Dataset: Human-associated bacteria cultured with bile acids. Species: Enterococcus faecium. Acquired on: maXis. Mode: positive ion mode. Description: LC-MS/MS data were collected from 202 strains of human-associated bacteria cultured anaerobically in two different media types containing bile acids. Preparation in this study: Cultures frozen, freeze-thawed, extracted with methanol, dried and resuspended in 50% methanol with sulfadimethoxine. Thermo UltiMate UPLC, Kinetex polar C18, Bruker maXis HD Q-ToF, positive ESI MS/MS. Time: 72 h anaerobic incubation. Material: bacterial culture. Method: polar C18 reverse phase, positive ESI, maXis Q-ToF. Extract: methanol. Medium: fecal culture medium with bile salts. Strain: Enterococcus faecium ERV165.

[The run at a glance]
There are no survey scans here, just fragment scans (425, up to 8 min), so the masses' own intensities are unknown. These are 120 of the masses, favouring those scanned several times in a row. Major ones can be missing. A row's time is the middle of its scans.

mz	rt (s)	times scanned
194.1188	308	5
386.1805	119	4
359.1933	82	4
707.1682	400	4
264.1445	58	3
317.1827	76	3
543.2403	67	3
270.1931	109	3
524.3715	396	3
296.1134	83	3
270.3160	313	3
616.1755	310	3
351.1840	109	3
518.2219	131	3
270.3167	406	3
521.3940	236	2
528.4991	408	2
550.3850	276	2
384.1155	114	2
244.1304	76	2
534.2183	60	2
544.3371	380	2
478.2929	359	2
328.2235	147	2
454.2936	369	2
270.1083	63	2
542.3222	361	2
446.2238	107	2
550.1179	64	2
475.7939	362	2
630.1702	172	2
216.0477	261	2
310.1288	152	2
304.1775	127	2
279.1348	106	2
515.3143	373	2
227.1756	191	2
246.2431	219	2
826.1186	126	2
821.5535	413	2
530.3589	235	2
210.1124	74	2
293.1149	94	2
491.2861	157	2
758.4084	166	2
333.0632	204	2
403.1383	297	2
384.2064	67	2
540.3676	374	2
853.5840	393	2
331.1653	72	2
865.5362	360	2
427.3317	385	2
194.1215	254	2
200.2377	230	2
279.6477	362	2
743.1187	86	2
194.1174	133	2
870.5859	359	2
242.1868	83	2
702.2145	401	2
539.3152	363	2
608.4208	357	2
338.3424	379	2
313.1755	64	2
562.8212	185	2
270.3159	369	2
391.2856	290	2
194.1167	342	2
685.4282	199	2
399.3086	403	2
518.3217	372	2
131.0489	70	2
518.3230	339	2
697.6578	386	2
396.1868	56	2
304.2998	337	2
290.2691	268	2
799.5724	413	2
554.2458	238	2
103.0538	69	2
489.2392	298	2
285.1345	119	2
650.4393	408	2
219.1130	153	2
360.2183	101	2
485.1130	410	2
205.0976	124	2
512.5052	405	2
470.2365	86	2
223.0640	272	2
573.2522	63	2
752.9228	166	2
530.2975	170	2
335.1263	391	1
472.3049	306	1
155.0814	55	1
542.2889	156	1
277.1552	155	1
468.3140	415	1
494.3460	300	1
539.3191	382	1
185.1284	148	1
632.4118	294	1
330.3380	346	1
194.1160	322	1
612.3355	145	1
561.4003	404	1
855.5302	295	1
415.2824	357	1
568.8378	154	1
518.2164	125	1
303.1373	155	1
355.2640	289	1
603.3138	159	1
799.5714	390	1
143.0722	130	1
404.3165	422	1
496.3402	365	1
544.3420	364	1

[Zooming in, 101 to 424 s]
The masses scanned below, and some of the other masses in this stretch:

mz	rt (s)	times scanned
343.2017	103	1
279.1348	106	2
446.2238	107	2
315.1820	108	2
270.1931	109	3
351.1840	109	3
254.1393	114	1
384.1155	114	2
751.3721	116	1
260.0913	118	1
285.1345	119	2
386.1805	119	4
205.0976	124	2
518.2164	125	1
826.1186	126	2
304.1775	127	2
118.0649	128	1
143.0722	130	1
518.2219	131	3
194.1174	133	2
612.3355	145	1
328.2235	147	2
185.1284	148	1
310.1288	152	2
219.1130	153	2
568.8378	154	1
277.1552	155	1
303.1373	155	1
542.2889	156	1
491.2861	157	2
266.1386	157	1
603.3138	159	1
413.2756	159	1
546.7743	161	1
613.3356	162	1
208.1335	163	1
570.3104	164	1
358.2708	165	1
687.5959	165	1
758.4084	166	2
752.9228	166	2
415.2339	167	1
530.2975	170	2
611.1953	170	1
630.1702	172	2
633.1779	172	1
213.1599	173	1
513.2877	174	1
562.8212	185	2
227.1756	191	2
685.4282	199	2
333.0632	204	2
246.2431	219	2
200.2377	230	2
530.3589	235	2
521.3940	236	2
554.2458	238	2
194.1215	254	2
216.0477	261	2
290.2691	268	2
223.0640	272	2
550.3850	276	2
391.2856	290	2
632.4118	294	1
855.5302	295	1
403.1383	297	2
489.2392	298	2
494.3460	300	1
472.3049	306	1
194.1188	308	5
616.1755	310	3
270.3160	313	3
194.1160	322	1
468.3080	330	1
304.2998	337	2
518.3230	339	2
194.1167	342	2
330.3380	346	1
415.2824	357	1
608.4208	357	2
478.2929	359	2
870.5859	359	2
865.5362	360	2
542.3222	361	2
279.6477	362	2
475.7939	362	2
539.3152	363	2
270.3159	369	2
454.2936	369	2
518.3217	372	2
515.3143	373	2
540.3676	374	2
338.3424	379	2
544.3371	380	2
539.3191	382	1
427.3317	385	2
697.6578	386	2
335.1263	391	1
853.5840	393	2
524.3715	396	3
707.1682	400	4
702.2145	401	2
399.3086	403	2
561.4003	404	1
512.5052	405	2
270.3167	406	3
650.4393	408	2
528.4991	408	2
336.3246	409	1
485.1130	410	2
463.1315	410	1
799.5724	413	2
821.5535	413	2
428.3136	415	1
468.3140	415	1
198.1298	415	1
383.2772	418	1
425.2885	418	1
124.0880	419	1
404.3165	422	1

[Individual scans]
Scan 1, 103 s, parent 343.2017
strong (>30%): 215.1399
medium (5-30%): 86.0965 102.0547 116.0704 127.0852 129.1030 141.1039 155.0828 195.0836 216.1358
Fragments with one fitting formula: 129.1030 C6H13N2O+, 116.0704 C5H10NO2+, 102.0547 C4H8NO2+, 86.0965 C5H12N+. No formula scored well. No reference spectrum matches.

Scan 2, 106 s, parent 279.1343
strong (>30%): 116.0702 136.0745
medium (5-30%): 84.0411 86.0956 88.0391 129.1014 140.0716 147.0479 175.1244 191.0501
Best ion formula, uncertain: C14H19N2O4+. Likely class: Carboxylic acids and derivatives.
Assigned peaks:
140.0716 C7H10NO2+
136.0745 C8H10NO+
129.1014 C6H13N2O+
116.0702 C5H10NO2+
88.0391 C3H6NO2+
86.0956 C5H12N+

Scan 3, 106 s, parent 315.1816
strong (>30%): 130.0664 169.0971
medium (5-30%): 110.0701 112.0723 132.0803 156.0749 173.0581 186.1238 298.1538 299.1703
Best ion formula, uncertain: C17H23N4O2+.

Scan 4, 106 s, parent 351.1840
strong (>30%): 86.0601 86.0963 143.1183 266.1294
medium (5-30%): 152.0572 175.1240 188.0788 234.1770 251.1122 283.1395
Best ion formula, uncertain: C19H28ClN2O2+. A better scan would help confirm this.
Assigned peaks:
266.1294 C15H21ClNO+ (loss of C4H7NO)
152.0572 C7H8N2O2+•
143.1183 C7H15N2O+
86.0963 C5H12N+
86.0601 C4H8NO+

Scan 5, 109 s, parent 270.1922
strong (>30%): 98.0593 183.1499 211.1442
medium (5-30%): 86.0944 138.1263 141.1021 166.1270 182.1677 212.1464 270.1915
[M+H]+ of C12H23N5O2; a weak lead is cyclo(L-Leu-Arg), CC(C)CC1NC(=O)C(CCCNC(=N)N)NC1=O or something close to it.
Assigned peaks:
270.1915 precursor
211.1442 C11H19N2O2+ (loss of CH5N3)
183.1499 C10H19N2O+ (loss of C2H5N3O)
141.1021 C7H13N2O+
98.0593 C5H8NO+
Ranked candidates for C12H23N5O2 [M+H]+:
cyclo(L-Leu-Arg), CC(C)CC1NC(=O)C(CCCNC(=N)N)NC1=O 0.40
CCC(C)C1NC(=O)C(CCCNC(=N)N)NC1=O (in silico) 0.05
none of these 0.55

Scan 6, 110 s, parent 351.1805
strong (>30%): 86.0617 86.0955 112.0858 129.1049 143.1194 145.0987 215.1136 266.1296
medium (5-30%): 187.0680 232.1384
Fragments with one fitting formula: 86.0955 C5H12N+. No formula scored well. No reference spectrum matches.

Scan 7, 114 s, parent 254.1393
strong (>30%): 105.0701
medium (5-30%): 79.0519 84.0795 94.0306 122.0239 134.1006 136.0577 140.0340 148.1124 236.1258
Ion C13H20NO4+, likely [M+H]+ of C13H19NO4; structure open.
Assigned peaks:
148.1124 C10H14N+
140.0340 C6H6NO3+
122.0239 C6H4NO2+
105.0701 C8H9+
84.0795 C5H10N+

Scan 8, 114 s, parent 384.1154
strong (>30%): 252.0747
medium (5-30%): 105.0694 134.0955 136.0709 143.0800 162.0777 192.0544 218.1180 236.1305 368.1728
Tentatively S-N6-succinyladenosine, O=C(O)CC(Nc1ncnc2c1ncn2C1OC(CO)C(O)C1O)C(=O)O (C14H17N5O8, [M+H]+).
Assigned peaks:
252.0747 C11H12N2O5+•
162.0777 C7H8N5+
136.0709 C3H10N3O3+
134.0955 C9H12N+
105.0694 C8H9+
Ranked candidates for C14H17N5O8 [M+H]+:
S-N6-succinyladenosine, O=C(O)CC(Nc1ncnc2c1ncn2C1OC(CO)C(O)C1O)C(=O)O 0.55
none of these 0.45

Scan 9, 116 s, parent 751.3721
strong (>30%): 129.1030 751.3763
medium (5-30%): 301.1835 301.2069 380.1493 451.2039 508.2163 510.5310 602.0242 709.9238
Fragments with one fitting formula: 129.1030 C6H13N2O+. No formula scored well. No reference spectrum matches.

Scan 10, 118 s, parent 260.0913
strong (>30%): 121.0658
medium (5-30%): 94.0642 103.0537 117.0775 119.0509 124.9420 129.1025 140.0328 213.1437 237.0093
Best ion formula, uncertain: C14H14NO4+.

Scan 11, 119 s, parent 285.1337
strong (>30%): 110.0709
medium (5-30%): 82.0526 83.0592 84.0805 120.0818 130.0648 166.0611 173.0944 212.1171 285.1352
Best ion formula, uncertain: C15H17N4O2+. A better scan would help confirm this.
Assigned peaks:
285.1352 precursor
212.1171 C13H14N3+ (loss of C2H3NO2)
166.0611 C7H8N3O2+
130.0648 C9H8N+
120.0818 C8H10N+
110.0709 C5H8N3+
84.0805 C5H10N+
83.0592 C4H7N2+
Ranked candidates for C15H16N4O2 [M+H]+:
CYCLO(-HIS-PHE), O=C1NC(Cc2cnc[nH]2)C(=O)NC1Cc1ccccc1 0.25
none of these 0.75

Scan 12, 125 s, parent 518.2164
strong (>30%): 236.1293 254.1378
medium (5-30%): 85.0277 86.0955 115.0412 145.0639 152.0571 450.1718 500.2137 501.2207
Fragments with one fitting formula: 86.0955 C5H12N+. No formula scored well. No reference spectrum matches.

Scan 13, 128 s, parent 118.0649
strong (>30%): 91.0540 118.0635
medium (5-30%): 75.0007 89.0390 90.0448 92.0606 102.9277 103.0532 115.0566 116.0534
Precursor loses HCN to 91.0540. Ranked ion formulas (unconfirmed): C8H8N+, score 0.93. Assuming C8H8N+: peaks explained: 91.0540 C7H7+, 89.0390 C7H5+. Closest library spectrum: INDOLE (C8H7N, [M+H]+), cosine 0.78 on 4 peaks; too weak to name it.

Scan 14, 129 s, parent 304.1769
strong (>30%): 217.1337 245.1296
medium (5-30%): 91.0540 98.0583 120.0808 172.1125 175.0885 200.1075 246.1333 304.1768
Likely N=C(N)NCCCC1NC(=O)C(Cc2ccccc2)NC1=O or a close isomer (C15H21N5O2, [M+H]+).
Assigned peaks:
304.1768 precursor
245.1296 C14H17N2O2+ (loss of CH5N3)
217.1337 C13H17N2O+ (loss of C2H5N3O)
200.1075 C13H14NO+
172.1125 C12H14N+
120.0808 C8H10N+
91.0540 C7H7+

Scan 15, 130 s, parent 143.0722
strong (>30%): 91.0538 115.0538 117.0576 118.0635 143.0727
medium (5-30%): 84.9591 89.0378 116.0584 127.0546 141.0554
Fragments with one fitting formula: 127.0546 C10H7+, 115.0538 C9H7+. No formula scored well. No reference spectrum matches.

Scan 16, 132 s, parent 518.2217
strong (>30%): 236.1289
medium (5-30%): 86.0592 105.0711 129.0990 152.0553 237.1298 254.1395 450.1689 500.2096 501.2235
Level 4: C23H26F3N9O2 | [M+H]+.
Assigned peaks:
500.2096 C23H25F3N9O+ (loss of H2O)
236.1289 C11H15FN5+
105.0711 C5H10FO+
86.0592 C4H8NO+

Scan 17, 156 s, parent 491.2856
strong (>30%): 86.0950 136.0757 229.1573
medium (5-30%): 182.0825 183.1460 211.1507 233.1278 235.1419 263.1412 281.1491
Best ion formula, uncertain: C25H39N4O6+.
Assigned peaks:
281.1491 C14H21N2O4+
233.1278 C13H17N2O2+
182.0825 C12H10N2+•
136.0757 C8H10NO+
Ranked candidates for C25H38N4O6 [M+H]+:
tyrosyl-l-valyl-l-prolyl-l-leucine, CC(C)CC(NC(=O)C1CCCN1C(=O)C(NC(=O)C(N)Cc1ccc(O)cc1)C(C)C)C(=O)O 0.34
none of these 0.66

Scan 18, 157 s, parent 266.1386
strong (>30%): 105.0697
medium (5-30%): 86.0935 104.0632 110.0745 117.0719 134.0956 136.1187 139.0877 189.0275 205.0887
Best ion formula, uncertain: C14H20NO4+.
Assigned peaks:
134.0956 C9H12N+
105.0697 C8H9+

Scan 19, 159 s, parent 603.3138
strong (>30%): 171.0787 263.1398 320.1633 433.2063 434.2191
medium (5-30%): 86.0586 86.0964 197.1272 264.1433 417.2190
Ion C29H43N6O8+, likely [M+H]+ of C29H42N6O8; structure open. Likely class: Carboxylic acids and derivatives. A better scan would help confirm this.
Assigned peaks:
434.2191 C23H32NO7+
417.2190 C26H29N2O3+
320.1633 C21H22NO2+
263.1398 C14H19N2O3+
171.0787 C10H9N3+•
86.0964 C5H12N+

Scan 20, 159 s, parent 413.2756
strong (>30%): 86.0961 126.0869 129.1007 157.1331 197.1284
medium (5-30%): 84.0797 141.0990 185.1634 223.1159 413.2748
Best ion formula, uncertain: C20H37N4O5+. Another ion of the same compound would help confirm this.

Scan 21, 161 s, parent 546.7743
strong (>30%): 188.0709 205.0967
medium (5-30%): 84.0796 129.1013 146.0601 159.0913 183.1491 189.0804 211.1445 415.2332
Fragments with one fitting formula: 159.0913 C10H11N2+, 84.0796 C5H10N+. No formula scored well. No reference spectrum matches.

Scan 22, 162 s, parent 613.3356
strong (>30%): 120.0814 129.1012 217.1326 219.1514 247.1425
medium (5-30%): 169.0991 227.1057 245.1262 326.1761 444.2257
Fragments with one fitting formula: 120.0814 C8H10N+. No formula scored well. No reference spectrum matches.

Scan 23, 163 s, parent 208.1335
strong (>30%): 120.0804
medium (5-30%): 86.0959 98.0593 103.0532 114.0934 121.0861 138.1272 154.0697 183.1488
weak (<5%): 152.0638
Composition C12H18NO2+; not identified further. A better scan would help confirm this.
Assigned peaks:
138.1272 C9H16N+ (loss of C3H2O2)
120.0804 C8H10N+ (loss of C4H8O2)
103.0532 C8H7+
98.0593 C5H8NO+
86.0959 C5H12N+

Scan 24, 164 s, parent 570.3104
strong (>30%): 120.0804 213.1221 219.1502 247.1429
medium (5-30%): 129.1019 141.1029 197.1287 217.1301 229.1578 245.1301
Fragments with one fitting formula: 141.1029 C7H13N2O+, 120.0804 C8H10N+. No formula scored well. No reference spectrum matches.

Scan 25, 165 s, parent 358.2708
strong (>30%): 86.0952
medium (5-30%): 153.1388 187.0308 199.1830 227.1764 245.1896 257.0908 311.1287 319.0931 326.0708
Best ion formula, uncertain: C18H36N3O4+.
Assigned peaks:
245.1896 C17H25O+
227.1764 C12H23N2O2+
153.1388 C9H17N2+
86.0952 C5H12N+
Ranked candidates for C18H35N3O4 [M+H]+:
Leu-leu-leu, CC(C)CC(N)C(=O)NC(CC(C)C)C(=O)NC(CC(C)C)C(=O)O 0.23
Ile-Ile-Ile, CCC(C)C(N)C(=O)NC(C(=O)NC(C(=O)O)C(C)CC)C(C)CC 0.05
none of these 0.72

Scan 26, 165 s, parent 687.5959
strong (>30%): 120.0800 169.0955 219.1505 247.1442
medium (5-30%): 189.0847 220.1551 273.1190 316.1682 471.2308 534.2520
No formula scored well. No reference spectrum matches.

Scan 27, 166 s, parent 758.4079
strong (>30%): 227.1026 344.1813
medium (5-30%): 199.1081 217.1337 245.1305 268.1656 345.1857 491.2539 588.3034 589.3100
Ion C37H56N7O10+, likely [M+H]+ of C37H55N7O10; structure open.
Assigned peaks:
589.3100 C31H45N2O9+
268.1656 C13H22N3O3+
245.1305 C19H17+
217.1337 C13H17N2O+
199.1081 C9H15N2O3+
Ranked candidates for C37H55N7O10 [M+H]+:
CC(NC(=O)C(N)C(C)C)C(=O)N1CCCC1C(=O)NC(Cc1ccccc1)C(=O)N1CCCC1C(=O)NC(CCC(=O)O)C(=O)NC(C(=O)O)C(C)C (in silico) 0.22
none of these 0.78

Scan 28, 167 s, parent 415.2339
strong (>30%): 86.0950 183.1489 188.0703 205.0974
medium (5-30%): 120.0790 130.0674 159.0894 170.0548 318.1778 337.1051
Best ion formula, uncertain: C22H31N4O4+.
Assigned peaks:
205.0974 C11H13N2O2+
188.0703 C11H10NO2+
183.1489 C10H19N2O+
170.0548 C6H8N3O3+
Ranked candidates for C22H30N4O4 [M+H]+:
CCC(C)C(NC(=O)C1CCCN1)C(=O)NC(Cc1c[nH]c2ccccc12)C(=O)O 0.23
CC(C)CC(NC(=O)C1CCCN1)C(=O)NC(Cc1c[nH]c2ccccc12)C(=O)O 0.16
none of these 0.61

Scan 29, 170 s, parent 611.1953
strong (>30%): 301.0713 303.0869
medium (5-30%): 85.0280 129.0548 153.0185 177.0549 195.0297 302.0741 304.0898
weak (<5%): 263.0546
[M+H]+, C28H34O15, COc1ccc(C2CC(=O)c3c(O)cc(OC4OC(COC5OC(C)C(O)C(O)C5O)C(O)C(O)C4O)cc3O2)cc1O, Hesperidin [level 2] Could also be Neohesperidin (COc1ccc(C2CC(=O)c3c(O)cc(OC4OC(CO)C(O)C(O)C4OC4OC(C)C(O)C(O)C4O)cc3O2)cc1O).
Assigned peaks:
303.0869 C16H15O6+
301.0713 C16H13O6+
263.0546 C13H11O6+
195.0297 C9H7O5+
177.0549 C10H9O3+
153.0185 C7H5O4+
129.0548 C6H9O3+
85.0280 C4H5O2+

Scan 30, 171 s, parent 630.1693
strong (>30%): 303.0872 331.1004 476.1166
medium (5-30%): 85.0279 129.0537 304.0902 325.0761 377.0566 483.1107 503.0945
Fragments with one fitting formula: 85.0279 C4H5O2+. No formula scored well. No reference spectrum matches.

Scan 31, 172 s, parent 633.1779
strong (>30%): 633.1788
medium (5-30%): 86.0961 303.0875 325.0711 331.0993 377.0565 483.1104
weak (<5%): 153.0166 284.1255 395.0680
Appears at about the same time as scan 29, and together they fit one molecule, C28H34O15, as [M+H]+ there and [M+Na]+ here. Without that clue: Fragments with one fitting formula: 86.0961 C5H12N+. No formula scored well. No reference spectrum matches.

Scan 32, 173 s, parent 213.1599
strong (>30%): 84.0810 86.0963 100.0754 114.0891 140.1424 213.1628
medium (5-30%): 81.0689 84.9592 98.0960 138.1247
Fragments with one fitting formula: 140.1424 C9H18N+, 98.0960 C6H12N+, 86.0963 C5H12N+, 84.0810 C5H10N+. Ranked ion formulas (unconfirmed): C11H21N2O2+, score 0.40. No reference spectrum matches.

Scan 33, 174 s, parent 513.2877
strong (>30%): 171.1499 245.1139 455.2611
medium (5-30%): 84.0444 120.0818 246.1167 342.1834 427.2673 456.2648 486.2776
Precursor loses HCN to 486.2776. Fragments with one fitting formula: 171.1499 C9H19N2O+, 120.0818 C8H10N+, 84.0444 C4H6NO+. No formula scored well. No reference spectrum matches.

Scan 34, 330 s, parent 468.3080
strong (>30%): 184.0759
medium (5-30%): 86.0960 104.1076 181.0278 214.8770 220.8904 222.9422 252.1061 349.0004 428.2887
Composition C22H47NO7P+; not identified further. Likely class: Glycerophospholipids.
Assigned peaks:
184.0759 C12H10NO+
104.1076 C5H14NO+
86.0960 C5H12N+

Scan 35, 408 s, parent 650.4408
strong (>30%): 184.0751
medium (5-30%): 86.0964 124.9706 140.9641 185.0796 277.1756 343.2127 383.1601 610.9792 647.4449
Likely the lipid PC 25:1;O (C33H64NO9P, [M+H]+).
Assigned peaks:
343.2127 C18H31O6+
184.0751 C12H10NO+
86.0964 C5H12N+

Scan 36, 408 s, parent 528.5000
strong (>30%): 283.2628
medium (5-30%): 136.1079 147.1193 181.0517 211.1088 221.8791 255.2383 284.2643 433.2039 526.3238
Best ion formula, uncertain: C32H66NO4+.
Assigned peaks:
283.2628 C18H35O2+

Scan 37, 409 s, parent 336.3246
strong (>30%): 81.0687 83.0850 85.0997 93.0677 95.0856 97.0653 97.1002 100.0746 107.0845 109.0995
Composition C22H42NO+; not identified further.
Assigned peaks:
107.0845 C8H11+
100.0746 C5H10NO+
97.1002 C7H13+
97.0653 C6H9O+
95.0856 C7H11+
83.0850 C6H11+
81.0687 C6H9+

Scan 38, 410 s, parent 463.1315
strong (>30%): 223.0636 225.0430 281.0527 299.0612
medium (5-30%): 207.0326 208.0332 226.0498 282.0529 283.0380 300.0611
No formula scored well. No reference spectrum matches.

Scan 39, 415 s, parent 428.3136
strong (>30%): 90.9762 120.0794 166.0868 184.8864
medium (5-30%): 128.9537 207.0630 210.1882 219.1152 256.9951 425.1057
Best ion formula, uncertain: C27H42NO3+.

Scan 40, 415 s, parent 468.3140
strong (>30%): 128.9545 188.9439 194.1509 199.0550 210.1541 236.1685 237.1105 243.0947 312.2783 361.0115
Best ion formula, uncertain: C29H42NO4+. A better scan would help confirm this. Much of the strong signal is not assigned to this ion.

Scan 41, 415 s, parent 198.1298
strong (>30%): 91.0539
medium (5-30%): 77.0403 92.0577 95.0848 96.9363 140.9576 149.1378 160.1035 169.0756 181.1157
No formula scored well. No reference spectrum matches.

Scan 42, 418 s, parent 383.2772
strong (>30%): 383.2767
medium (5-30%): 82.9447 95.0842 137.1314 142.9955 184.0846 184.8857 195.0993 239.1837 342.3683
Best ion formula, uncertain: C22H39O5+. A better scan would help confirm this.

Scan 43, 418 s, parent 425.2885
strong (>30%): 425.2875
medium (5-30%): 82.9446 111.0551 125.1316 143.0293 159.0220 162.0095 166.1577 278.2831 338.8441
Best ion formula, uncertain: C22H42NaO6+. A better scan would help confirm this.

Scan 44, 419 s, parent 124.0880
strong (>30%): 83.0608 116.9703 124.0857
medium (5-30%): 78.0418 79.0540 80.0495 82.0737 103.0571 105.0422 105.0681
Best ion formula, uncertain: C6H10N3+. A better scan would help confirm this.

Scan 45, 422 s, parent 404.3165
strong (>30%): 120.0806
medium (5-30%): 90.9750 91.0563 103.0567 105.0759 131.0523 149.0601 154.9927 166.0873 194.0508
[M+H]+ of C25H41NO3; a weak lead is Phe-C16:0, CCCCCCCCCCCCCCCC(=O)NC(Cc1ccccc1)C(=O)O or something close to it.
Assigned peaks:
166.0873 C9H12NO2+
149.0601 C9H9O2+
120.0806 C8H10N+

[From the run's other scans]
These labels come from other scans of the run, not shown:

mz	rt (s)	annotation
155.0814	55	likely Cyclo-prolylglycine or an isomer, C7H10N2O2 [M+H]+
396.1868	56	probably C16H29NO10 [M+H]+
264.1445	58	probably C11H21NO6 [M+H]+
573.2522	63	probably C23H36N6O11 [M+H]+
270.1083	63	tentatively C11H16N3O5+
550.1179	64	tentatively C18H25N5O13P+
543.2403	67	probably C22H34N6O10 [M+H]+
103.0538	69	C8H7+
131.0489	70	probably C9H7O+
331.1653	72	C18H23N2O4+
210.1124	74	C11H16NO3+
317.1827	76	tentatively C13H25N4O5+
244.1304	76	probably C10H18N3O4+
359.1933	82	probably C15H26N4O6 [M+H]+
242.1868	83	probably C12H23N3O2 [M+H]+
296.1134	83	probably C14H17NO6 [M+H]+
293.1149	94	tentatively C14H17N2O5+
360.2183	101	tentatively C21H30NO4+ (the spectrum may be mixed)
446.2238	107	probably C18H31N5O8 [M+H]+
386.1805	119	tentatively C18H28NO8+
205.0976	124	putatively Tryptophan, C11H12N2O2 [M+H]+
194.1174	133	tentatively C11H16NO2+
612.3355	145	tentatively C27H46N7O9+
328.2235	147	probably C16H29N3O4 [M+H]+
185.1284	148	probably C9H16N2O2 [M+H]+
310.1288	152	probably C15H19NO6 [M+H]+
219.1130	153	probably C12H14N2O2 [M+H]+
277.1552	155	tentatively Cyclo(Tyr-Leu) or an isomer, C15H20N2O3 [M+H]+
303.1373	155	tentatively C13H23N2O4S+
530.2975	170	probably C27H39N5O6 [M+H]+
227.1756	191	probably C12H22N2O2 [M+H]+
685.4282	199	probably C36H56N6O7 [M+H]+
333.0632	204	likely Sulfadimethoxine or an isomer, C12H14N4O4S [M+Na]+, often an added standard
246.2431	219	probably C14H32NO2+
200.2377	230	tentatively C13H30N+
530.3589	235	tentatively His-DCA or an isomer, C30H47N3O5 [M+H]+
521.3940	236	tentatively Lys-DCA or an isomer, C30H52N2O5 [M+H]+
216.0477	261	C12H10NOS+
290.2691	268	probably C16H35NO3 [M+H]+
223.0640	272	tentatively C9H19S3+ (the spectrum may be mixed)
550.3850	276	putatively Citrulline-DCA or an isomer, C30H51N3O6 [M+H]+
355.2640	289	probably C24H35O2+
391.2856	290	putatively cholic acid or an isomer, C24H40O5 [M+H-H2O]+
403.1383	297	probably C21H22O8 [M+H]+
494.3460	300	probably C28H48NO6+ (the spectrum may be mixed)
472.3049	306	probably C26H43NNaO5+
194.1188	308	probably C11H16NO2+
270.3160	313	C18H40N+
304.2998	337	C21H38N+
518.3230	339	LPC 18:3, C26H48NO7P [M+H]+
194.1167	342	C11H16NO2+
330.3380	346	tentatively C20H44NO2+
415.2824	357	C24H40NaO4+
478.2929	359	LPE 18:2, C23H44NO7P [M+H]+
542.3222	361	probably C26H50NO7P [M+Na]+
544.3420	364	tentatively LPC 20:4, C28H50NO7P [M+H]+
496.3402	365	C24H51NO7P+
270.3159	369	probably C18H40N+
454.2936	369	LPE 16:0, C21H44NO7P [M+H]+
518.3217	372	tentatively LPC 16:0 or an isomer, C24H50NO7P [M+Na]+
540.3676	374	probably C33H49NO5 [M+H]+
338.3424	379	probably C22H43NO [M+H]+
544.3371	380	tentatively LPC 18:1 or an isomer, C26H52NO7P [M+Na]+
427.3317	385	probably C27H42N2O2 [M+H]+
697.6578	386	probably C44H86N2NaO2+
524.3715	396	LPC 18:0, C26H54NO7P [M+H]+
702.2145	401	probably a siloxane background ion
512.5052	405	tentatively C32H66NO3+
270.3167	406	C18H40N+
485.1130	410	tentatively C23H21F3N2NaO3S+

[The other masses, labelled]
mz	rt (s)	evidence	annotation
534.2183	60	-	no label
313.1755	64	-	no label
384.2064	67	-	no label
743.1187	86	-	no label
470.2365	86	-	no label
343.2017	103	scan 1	no label
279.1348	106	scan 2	tentatively C14H19N2O4+
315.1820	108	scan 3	tentatively C17H23N4O2+
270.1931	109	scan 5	tentatively cyclo(L-Leu-Arg) or an isomer, C12H23N5O2 [M+H]+
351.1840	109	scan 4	tentatively C19H28ClN2O2+
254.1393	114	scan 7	probably C13H19NO4 [M+H]+
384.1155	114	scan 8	tentatively S-N6-succinyladenosine, C14H17N5O8 [M+H]+
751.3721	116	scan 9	no label
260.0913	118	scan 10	tentatively C14H14NO4+
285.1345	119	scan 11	tentatively C15H17N4O2+
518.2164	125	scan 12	no label
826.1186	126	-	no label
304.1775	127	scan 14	likely N=C(N)NCCCC1NC(=O)C(Cc2ccccc2)NC1=O or an isomer, C15H21N5O2 [M+H]+
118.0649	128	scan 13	no label
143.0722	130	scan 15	no label
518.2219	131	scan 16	probably C23H26F3N9O2 [M+H]+
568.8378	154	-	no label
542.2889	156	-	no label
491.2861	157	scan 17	tentatively C25H39N4O6+
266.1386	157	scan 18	tentatively C14H20NO4+
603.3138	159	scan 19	probably C29H42N6O8 [M+H]+
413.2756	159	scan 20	tentatively C20H37N4O5+
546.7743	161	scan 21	no label
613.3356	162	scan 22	no label
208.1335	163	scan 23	probably C12H18NO2+
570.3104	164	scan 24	no label
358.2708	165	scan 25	tentatively C18H36N3O4+
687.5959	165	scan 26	no label
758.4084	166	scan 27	probably C37H55N7O10 [M+H]+
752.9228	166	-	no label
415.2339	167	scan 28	tentatively C22H31N4O4+
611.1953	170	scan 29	putatively Hesperidin or an isomer, C28H34O15 [M+H]+
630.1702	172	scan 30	no label
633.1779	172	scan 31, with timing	probably [M+Na]+ of the molecule that gives 611.1953 (putatively Hesperidin or an isomer)
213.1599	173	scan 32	no label
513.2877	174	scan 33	no label
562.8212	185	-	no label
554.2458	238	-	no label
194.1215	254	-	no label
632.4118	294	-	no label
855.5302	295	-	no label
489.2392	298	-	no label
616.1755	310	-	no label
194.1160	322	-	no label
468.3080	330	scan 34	C22H47NO7P+
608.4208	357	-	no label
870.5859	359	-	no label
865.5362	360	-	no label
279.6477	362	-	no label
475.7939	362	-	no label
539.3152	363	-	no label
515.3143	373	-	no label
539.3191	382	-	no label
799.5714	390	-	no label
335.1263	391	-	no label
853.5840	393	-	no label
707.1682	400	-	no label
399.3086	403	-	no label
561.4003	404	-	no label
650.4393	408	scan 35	likely PC 25:1;O, C33H64NO9P [M+H]+
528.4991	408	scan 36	tentatively C32H66NO4+
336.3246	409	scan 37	C22H42NO+
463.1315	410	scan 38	no label
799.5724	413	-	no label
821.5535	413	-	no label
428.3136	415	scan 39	tentatively C27H42NO3+
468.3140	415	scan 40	tentatively C29H42NO4+ (the spectrum may be mixed)
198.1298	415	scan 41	no label
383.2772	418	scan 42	tentatively C22H39O5+
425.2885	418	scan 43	tentatively C22H42NaO6+
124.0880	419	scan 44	tentatively C6H10N3+
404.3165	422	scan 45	tentatively Phe-C16:0 or an isomer, C25H41NO3 [M+H]+

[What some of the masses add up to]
- At 170 s, 2 masses probably come from one molecule, putatively Hesperidin or an isomer (C28H34O15): 611.1953 [M+H]+ and 633.1779 [M+Na]+.